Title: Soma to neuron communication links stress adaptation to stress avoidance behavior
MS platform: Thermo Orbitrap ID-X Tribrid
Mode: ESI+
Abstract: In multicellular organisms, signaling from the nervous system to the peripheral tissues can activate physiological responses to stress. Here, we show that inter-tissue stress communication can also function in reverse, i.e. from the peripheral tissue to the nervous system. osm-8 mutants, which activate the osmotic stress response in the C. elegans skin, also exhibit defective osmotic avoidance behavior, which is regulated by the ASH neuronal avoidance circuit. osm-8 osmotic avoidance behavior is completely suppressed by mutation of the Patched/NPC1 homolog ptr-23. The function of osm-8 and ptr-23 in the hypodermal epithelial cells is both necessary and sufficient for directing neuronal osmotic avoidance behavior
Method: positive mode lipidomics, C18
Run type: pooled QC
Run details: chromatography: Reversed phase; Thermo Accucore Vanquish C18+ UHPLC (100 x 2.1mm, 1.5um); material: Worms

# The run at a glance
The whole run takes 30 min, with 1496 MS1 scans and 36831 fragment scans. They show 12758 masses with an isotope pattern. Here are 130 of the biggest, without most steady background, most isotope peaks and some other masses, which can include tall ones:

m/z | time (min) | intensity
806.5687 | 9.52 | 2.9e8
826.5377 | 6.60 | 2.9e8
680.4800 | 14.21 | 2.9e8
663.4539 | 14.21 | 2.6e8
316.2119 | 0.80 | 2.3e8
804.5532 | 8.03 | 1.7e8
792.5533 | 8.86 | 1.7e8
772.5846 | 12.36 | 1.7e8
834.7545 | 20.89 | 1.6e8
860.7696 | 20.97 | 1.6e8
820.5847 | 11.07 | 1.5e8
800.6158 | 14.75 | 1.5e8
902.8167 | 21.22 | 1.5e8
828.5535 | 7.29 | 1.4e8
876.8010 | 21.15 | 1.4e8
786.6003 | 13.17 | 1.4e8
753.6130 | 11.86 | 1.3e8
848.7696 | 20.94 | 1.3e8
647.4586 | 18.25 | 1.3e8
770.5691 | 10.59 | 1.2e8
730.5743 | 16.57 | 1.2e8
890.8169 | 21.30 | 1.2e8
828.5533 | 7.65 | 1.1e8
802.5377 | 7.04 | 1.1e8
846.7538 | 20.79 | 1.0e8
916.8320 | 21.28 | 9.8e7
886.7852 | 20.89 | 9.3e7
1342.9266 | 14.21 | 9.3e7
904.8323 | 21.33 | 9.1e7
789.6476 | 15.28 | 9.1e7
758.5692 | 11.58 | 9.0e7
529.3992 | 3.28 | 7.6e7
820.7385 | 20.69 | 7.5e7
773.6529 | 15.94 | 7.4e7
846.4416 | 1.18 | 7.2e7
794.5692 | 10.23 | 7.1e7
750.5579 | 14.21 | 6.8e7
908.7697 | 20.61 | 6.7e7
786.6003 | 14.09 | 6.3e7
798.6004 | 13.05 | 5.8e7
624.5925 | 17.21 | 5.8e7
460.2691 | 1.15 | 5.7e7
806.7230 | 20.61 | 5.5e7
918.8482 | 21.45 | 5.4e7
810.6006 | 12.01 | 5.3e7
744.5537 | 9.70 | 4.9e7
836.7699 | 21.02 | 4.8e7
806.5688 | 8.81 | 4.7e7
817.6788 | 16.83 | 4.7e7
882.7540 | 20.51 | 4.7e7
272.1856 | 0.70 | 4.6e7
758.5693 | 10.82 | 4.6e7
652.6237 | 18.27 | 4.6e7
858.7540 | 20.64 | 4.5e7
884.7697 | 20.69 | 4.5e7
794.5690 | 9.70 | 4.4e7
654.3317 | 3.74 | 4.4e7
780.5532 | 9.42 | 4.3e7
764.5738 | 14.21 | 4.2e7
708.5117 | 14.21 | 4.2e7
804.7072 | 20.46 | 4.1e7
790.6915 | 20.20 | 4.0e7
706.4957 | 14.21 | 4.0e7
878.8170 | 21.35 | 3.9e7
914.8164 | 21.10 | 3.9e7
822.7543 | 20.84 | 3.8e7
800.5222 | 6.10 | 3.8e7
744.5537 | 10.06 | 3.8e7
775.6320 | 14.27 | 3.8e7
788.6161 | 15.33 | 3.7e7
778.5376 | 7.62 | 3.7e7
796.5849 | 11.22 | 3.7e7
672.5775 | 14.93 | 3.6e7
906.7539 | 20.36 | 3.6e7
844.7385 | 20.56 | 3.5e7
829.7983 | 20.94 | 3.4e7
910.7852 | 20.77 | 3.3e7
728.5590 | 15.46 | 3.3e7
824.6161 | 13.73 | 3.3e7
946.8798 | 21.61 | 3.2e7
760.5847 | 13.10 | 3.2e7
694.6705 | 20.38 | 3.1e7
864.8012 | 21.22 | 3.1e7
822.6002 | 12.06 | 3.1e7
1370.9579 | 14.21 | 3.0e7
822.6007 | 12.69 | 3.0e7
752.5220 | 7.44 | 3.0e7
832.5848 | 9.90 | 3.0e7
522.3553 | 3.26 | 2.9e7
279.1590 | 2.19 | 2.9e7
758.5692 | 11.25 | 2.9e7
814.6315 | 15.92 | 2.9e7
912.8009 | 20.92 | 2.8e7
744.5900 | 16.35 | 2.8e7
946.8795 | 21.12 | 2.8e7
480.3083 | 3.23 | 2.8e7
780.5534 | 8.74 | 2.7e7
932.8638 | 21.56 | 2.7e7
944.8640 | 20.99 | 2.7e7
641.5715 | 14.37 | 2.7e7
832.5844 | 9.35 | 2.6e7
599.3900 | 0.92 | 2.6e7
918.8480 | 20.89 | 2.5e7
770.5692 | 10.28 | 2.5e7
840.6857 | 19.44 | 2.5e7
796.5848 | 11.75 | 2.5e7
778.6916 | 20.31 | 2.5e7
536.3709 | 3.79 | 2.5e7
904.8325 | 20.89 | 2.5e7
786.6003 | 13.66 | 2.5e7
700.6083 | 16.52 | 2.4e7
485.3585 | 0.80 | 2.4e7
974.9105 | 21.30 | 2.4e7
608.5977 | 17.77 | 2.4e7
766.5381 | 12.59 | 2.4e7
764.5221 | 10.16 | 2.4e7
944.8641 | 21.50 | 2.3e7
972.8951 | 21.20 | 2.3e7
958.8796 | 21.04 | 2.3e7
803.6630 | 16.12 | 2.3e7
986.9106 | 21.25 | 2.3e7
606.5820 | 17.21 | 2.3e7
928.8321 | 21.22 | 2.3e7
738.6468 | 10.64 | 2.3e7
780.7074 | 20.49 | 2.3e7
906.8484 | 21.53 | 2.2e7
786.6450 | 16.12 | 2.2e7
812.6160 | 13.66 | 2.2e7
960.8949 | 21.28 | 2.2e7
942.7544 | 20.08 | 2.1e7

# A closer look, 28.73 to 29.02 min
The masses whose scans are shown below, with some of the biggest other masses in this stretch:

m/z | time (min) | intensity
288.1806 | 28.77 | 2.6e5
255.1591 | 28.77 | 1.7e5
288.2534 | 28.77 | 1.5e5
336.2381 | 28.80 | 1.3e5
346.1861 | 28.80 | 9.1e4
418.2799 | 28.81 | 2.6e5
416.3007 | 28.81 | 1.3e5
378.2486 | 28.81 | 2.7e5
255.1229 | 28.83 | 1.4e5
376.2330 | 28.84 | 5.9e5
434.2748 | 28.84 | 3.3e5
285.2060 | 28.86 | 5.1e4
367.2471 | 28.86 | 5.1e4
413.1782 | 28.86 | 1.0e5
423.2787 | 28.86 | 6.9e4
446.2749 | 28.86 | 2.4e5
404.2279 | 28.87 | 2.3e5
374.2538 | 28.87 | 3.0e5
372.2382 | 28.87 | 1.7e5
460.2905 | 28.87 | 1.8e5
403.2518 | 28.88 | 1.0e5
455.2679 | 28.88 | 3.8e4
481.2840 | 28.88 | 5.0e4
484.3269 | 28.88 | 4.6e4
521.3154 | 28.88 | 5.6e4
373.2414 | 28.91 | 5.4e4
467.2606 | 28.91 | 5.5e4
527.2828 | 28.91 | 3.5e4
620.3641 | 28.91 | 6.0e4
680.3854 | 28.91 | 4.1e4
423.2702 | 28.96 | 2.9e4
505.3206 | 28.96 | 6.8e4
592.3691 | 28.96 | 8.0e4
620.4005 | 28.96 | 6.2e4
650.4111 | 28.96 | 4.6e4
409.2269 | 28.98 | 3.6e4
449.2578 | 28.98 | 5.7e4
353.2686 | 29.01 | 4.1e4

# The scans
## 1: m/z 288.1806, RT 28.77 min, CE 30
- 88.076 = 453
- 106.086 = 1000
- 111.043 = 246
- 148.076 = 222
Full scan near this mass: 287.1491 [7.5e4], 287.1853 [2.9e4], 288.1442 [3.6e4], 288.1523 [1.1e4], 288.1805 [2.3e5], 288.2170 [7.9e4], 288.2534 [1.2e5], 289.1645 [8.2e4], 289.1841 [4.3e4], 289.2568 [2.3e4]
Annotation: The ion is C14H26NO5+.
Peak assignments: 148.076: C9H10NO+; 111.043: C6H7O2+; 106.086: C4H12NO2+; 88.076: C4H10NO+

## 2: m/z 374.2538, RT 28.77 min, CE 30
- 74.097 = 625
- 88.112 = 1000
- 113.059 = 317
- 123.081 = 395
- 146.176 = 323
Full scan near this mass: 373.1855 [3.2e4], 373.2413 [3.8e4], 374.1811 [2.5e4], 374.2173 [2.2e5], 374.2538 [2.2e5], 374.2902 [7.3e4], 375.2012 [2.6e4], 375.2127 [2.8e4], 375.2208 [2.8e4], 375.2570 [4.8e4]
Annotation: Tentative composition C19H36NO6+. The spectrum may be mixed.
Peak assignments: 123.081: C8H11O+; 113.059: C6H9O2+; 88.112: C5H14N+; 74.097: C4H12N+

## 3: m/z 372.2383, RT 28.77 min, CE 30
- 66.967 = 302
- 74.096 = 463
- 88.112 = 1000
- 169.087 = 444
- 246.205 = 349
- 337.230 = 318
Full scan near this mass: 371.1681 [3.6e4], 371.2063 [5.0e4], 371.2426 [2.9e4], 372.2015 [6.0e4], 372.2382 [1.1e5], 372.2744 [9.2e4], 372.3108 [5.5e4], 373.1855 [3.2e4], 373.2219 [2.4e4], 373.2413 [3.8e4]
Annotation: Tentative composition C19H34NO6+. Another ion of the same compound would help confirm this. The spectrum may be mixed.
Peak assignments: 246.205: C13H28NO3+; 169.087: C9H13O3+; 88.112: C5H14N+; 74.096: C4H12N+

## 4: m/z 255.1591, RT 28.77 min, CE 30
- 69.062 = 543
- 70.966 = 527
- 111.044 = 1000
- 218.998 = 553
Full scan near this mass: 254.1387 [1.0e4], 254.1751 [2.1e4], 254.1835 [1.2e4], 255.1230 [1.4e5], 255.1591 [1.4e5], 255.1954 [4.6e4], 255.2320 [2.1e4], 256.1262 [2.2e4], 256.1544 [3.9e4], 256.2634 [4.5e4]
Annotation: Tentative composition C14H23O4+. A better scan would help confirm this. Some main peaks are unassigned, so the spectrum may be mixed. The spectrum may be mixed.

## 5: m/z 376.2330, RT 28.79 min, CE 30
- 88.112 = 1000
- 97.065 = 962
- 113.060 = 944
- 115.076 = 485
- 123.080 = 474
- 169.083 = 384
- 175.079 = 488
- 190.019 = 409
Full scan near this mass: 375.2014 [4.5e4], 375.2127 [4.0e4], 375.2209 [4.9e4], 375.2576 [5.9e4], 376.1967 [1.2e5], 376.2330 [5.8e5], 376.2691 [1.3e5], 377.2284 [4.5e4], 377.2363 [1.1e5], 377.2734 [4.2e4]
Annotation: Tentative composition C18H34NO7+.
Peak assignments: 123.080: C8H11O+; 115.076: C6H11O2+; 113.060: C6H9O2+; 97.065: C6H9O+

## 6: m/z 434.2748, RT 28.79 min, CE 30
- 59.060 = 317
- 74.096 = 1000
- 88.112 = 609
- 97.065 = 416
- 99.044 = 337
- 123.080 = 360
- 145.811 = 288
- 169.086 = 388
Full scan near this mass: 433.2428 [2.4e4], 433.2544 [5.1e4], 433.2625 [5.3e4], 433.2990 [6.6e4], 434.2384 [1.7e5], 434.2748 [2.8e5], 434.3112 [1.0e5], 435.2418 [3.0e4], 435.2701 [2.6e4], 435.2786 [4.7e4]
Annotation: Tentative composition C21H40NO8+. A better scan would help confirm this. The spectrum may be mixed.
Peak assignments: 169.086: C9H13O3+; 123.080: C8H11O+; 99.044: C5H7O2+; 97.065: C6H9O+; 88.112: C5H14N+; 74.096: C4H12N+

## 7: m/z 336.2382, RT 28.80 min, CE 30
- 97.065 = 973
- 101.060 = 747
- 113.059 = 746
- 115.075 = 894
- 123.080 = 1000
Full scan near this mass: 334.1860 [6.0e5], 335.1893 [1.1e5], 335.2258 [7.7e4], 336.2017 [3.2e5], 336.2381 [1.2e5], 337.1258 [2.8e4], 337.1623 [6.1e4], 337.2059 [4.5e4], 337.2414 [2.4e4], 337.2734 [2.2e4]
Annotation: The ion is C16H34NO6+.
Peak assignments: 123.080: C8H11O+; 115.075: C6H11O2+; 113.059: C6H9O2+; 101.060: C5H9O2+; 97.065: C6H9O+

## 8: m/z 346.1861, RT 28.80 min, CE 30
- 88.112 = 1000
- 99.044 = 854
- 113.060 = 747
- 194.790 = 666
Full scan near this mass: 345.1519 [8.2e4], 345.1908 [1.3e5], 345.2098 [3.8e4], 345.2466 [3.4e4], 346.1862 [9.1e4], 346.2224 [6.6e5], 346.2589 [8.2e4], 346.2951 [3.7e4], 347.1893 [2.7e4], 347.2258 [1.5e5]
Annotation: Tentative composition C16H28NO7+. The spectrum may be mixed.
Peak assignments: 113.060: C6H9O2+; 99.044: C5H7O2+; 88.112: C5H14N+

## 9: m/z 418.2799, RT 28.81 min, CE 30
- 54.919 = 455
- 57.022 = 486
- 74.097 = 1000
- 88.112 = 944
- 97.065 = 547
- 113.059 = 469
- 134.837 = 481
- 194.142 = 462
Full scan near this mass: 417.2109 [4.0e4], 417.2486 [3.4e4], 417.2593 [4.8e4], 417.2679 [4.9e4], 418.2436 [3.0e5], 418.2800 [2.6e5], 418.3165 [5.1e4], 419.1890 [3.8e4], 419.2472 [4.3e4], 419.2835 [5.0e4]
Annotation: The ion is C21H40NO7+. A better scan would help confirm this. The spectrum may be mixed.
Peak assignments: 113.059: C6H9O2+; 97.065: C6H9O+; 88.112: C5H14N+; 74.097: C4H12N+

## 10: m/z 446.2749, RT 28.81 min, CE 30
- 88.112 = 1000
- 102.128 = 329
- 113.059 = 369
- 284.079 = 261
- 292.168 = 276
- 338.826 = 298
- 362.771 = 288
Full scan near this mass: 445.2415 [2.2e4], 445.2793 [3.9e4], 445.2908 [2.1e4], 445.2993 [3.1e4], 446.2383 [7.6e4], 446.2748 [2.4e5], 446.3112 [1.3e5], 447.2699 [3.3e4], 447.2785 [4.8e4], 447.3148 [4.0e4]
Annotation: Tentative composition C22H40NO8+. A better scan would help confirm this. The spectrum may be mixed.
Peak assignments: 113.059: C6H9O2+; 102.128: C6H16N+; 88.112: C5H14N+

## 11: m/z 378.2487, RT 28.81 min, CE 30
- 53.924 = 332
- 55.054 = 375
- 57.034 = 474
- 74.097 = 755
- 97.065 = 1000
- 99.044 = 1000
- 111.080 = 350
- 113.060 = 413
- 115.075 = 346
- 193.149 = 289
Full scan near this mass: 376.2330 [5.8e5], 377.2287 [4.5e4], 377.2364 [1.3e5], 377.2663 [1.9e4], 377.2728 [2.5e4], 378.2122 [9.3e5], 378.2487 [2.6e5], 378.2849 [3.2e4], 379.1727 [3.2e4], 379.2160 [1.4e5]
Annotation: The ion is C18H36NO7+.
Peak assignments: 115.075: C6H11O2+; 113.060: C6H9O2+; 111.080: C7H11O+; 99.044: C5H7O2+; 97.065: C6H9O+; 57.034: C3H5O+; 55.054: C4H7+

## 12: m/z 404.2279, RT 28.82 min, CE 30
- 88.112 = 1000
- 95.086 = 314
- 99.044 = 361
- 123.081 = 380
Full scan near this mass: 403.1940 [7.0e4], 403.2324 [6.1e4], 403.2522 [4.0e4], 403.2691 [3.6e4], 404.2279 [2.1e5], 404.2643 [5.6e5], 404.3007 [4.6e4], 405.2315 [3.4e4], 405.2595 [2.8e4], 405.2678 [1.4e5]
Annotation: Tentative composition C19H34NO8+. A better scan would help confirm this. The spectrum may be mixed.
Peak assignments: 123.081: C8H11O+; 99.044: C5H7O2+; 95.086: C7H11+; 88.112: C5H14N+

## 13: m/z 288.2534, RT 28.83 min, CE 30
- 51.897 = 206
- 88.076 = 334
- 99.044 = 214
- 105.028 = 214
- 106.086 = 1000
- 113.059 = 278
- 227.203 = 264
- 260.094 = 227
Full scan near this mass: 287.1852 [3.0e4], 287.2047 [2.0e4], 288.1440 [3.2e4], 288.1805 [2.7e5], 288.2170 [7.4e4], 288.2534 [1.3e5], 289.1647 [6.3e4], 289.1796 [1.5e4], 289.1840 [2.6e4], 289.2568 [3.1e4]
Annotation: [M+H]+ of C16H33NO3: Lauryl diethanolamide, CCCCCCCCCCCC(=O)N(CCO)CCO, or an isomer much like it. Likely class: Fatty Acyls.
Ranked candidates for C16H33NO3 [M+H]+: Lauryl diethanolamide, CCCCCCCCCCCC(=O)N(CCO)CCO: 0.15; something else: 0.85
Peak assignments: 113.059: C6H9O2+; 106.086: C4H12NO2+; 99.044: C5H7O2+; 88.076: C4H10NO+

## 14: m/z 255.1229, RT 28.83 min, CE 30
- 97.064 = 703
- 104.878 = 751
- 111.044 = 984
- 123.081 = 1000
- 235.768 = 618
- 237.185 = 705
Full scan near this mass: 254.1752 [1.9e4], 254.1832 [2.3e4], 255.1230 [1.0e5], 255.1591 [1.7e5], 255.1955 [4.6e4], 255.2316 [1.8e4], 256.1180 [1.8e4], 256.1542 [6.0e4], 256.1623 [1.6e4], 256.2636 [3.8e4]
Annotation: Tentative composition C13H19O5+. A better scan would help confirm this. The spectrum may be mixed.

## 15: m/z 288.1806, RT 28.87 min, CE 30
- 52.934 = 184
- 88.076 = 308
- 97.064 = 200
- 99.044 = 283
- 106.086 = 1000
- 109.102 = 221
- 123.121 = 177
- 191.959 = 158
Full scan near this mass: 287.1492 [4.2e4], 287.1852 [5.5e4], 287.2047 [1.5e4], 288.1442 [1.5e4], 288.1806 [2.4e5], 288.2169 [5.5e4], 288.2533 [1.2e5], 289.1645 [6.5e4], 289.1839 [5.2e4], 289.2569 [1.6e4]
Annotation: The ion is C14H26NO5+.
Ranked candidates for C14H25NO5 [M+H]+: O=C(O)CC1(CC(=O)N(CCO)CCO)CCCCC1: 0.16; something else: 0.84
Peak assignments: 109.102: C8H13+; 106.086: C4H12NO2+; 99.044: C5H7O2+; 97.064: C6H9O+; 88.076: C4H10NO+

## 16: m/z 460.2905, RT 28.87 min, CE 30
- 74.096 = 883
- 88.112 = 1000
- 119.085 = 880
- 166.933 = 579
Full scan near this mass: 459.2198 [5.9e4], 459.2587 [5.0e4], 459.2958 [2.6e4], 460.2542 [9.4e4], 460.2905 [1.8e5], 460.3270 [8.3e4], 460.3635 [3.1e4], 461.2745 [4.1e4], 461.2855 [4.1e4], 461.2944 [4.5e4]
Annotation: Tentative composition C23H42NO8+. A better scan would help confirm this. The spectrum may be mixed.
Peak assignments: 119.085: C9H11+; 88.112: C5H14N+; 74.096: C4H12N+

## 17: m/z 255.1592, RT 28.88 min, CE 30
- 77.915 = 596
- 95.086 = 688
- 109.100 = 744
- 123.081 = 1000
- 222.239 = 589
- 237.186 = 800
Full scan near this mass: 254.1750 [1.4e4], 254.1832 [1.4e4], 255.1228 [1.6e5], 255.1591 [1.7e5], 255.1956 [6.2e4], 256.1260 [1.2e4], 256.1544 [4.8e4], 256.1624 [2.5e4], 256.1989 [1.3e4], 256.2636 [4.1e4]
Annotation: Tentative composition C14H23O4+. A better scan would help confirm this. The spectrum may be mixed.
Peak assignments: 123.081: C8H11O+; 109.100: C8H13+; 95.086: C7H11+

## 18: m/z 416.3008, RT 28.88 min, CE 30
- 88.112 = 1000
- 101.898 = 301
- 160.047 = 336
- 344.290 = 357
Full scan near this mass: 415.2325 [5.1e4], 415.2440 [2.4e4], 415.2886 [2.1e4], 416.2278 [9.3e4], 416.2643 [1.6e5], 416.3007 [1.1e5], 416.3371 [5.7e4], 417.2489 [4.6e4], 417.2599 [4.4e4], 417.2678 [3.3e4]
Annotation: Tentative composition C22H42NO6+. A better scan would help confirm this. The spectrum may be mixed.
Peak assignments: 88.112: C5H14N+

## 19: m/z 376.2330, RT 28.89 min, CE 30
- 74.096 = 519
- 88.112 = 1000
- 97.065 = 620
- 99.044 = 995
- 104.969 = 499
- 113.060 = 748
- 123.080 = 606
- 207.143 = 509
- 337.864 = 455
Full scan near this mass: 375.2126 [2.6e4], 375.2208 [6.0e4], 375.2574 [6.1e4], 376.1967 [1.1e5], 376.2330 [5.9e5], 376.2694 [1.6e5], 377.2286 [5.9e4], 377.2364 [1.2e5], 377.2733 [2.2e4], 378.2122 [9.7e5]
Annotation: Tentative composition C18H34NO7+.
Peak assignments: 123.080: C8H11O+; 113.060: C6H9O2+; 99.044: C5H7O2+; 97.065: C6H9O+; 88.112: C5H14N+; 74.096: C4H12N+

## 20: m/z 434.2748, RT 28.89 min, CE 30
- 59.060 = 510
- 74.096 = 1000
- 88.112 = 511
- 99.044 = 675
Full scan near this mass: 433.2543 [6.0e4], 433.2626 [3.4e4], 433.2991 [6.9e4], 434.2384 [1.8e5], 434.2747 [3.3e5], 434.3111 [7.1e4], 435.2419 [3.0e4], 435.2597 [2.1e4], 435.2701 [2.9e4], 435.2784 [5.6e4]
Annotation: Tentative composition C21H40NO8+. A better scan would help confirm this.
Peak assignments: 99.044: C5H7O2+; 88.112: C5H14N+; 74.096: C4H12N+

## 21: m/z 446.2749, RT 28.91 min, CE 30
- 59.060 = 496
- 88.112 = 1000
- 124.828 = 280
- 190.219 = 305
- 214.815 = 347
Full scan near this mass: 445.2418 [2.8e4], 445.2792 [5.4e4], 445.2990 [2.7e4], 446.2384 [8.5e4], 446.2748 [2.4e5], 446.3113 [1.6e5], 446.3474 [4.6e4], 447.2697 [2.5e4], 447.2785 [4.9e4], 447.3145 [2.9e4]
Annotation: Tentative composition C22H40NO8+. A better scan would help confirm this. Some main peaks are unassigned, so the spectrum may be mixed. The spectrum may be mixed.

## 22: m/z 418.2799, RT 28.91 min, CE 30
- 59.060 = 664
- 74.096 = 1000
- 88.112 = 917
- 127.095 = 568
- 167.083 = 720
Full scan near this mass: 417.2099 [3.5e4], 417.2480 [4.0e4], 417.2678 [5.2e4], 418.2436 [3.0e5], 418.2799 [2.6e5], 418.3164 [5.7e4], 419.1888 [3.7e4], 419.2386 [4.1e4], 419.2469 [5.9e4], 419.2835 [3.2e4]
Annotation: The ion is C21H40NO7+. A better scan would help confirm this. Some main peaks are unassigned, so the spectrum may be mixed. The spectrum may be mixed.

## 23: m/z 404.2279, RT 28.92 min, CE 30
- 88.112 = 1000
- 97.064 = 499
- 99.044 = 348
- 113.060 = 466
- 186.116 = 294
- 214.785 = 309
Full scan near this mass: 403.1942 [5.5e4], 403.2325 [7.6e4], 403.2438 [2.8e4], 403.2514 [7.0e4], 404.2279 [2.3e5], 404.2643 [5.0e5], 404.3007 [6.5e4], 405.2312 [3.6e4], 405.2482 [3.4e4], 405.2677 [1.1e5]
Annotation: Tentative composition C19H34NO8+. A better scan would help confirm this. The spectrum may be mixed.
Peak assignments: 113.060: C6H9O2+; 99.044: C5H7O2+; 97.064: C6H9O+; 88.112: C5H14N+

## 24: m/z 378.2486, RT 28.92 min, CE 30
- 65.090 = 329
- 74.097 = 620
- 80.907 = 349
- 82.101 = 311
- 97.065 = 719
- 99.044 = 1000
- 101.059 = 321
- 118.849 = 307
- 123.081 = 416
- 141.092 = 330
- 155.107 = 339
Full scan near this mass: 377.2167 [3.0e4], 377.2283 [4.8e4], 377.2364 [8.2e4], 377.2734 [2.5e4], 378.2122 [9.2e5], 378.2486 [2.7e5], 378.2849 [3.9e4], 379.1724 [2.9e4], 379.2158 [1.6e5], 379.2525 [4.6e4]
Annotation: Tentative composition C18H36NO7+. The spectrum may be mixed.
Peak assignments: 155.107: C9H15O2+; 141.092: C8H13O2+; 123.081: C8H11O+; 101.059: C5H9O2+; 99.044: C5H7O2+; 97.065: C6H9O+; 74.097: C4H12N+

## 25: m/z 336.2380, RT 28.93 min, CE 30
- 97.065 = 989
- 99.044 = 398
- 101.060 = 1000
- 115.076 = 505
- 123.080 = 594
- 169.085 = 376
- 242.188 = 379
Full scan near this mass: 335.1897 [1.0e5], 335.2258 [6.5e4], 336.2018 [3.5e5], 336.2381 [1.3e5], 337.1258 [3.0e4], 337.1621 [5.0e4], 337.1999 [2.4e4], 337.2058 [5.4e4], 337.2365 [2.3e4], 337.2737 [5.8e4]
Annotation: The ion is C16H34NO6+.
Peak assignments: 169.085: C9H13O3+; 123.080: C8H11O+; 115.076: C6H11O2+; 101.060: C5H9O2+; 99.044: C5H7O2+; 97.065: C6H9O+

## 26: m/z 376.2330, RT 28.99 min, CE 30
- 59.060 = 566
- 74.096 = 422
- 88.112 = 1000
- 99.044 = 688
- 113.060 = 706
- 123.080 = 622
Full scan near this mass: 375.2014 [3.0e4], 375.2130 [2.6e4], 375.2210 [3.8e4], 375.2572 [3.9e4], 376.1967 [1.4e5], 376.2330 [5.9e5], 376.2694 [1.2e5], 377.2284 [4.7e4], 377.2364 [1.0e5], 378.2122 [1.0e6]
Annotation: Tentative composition C18H34NO7+.
Peak assignments: 123.080: C8H11O+; 113.060: C6H9O2+; 99.044: C5H7O2+; 88.112: C5H14N+; 74.096: C4H12N+

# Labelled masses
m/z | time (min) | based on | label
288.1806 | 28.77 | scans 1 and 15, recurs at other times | C14H26NO5+ (perhaps background, or a peak's tail)
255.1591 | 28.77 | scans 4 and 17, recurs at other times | tentatively C14H23O4+ (the spectrum may be mixed) (perhaps background, or a peak's tail)
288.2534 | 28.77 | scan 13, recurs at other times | Lauryl diethanolamide or an isomer, C16H33NO3 [M+H]+, usually a lab contaminant (perhaps background, or a peak's tail)
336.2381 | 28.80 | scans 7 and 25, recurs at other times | C16H34NO6+ (perhaps background, or a peak's tail)
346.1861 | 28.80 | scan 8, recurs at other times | tentatively C16H28NO7+ (the spectrum may be mixed) (perhaps background, or a peak's tail)
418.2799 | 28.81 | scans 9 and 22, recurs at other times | probably C21H40NO7+ (the spectrum may be mixed) (perhaps background, or a peak's tail)
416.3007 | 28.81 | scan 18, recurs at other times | tentatively C22H42NO6+ (the spectrum may be mixed) (perhaps background, or a peak's tail)
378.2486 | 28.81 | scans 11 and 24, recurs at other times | C18H36NO7+ (perhaps background, or a peak's tail)
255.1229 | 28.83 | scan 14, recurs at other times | tentatively C13H19O5+ (the spectrum may be mixed) (perhaps background, or a peak's tail)
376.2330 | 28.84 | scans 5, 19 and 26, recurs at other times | tentatively C18H34NO7+ (perhaps background, or a peak's tail)
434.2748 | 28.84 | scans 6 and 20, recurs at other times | tentatively C21H40NO8+ (the spectrum may be mixed) (perhaps background, or a peak's tail)
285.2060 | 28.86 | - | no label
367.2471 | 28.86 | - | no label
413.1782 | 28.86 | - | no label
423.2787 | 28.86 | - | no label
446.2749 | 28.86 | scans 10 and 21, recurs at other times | tentatively C22H40NO8+ (the spectrum may be mixed) (perhaps background, or a peak's tail)
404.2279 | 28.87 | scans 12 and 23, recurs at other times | tentatively C19H34NO8+ (the spectrum may be mixed) (perhaps background, or a peak's tail)
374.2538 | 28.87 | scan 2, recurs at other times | tentatively C19H36NO6+ (the spectrum may be mixed) (perhaps background, or a peak's tail)
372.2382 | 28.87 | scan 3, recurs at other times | tentatively C19H34NO6+ (the spectrum may be mixed) (perhaps background, or a peak's tail)
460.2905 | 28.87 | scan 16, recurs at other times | tentatively C23H42NO8+ (the spectrum may be mixed) (perhaps background, or a peak's tail)
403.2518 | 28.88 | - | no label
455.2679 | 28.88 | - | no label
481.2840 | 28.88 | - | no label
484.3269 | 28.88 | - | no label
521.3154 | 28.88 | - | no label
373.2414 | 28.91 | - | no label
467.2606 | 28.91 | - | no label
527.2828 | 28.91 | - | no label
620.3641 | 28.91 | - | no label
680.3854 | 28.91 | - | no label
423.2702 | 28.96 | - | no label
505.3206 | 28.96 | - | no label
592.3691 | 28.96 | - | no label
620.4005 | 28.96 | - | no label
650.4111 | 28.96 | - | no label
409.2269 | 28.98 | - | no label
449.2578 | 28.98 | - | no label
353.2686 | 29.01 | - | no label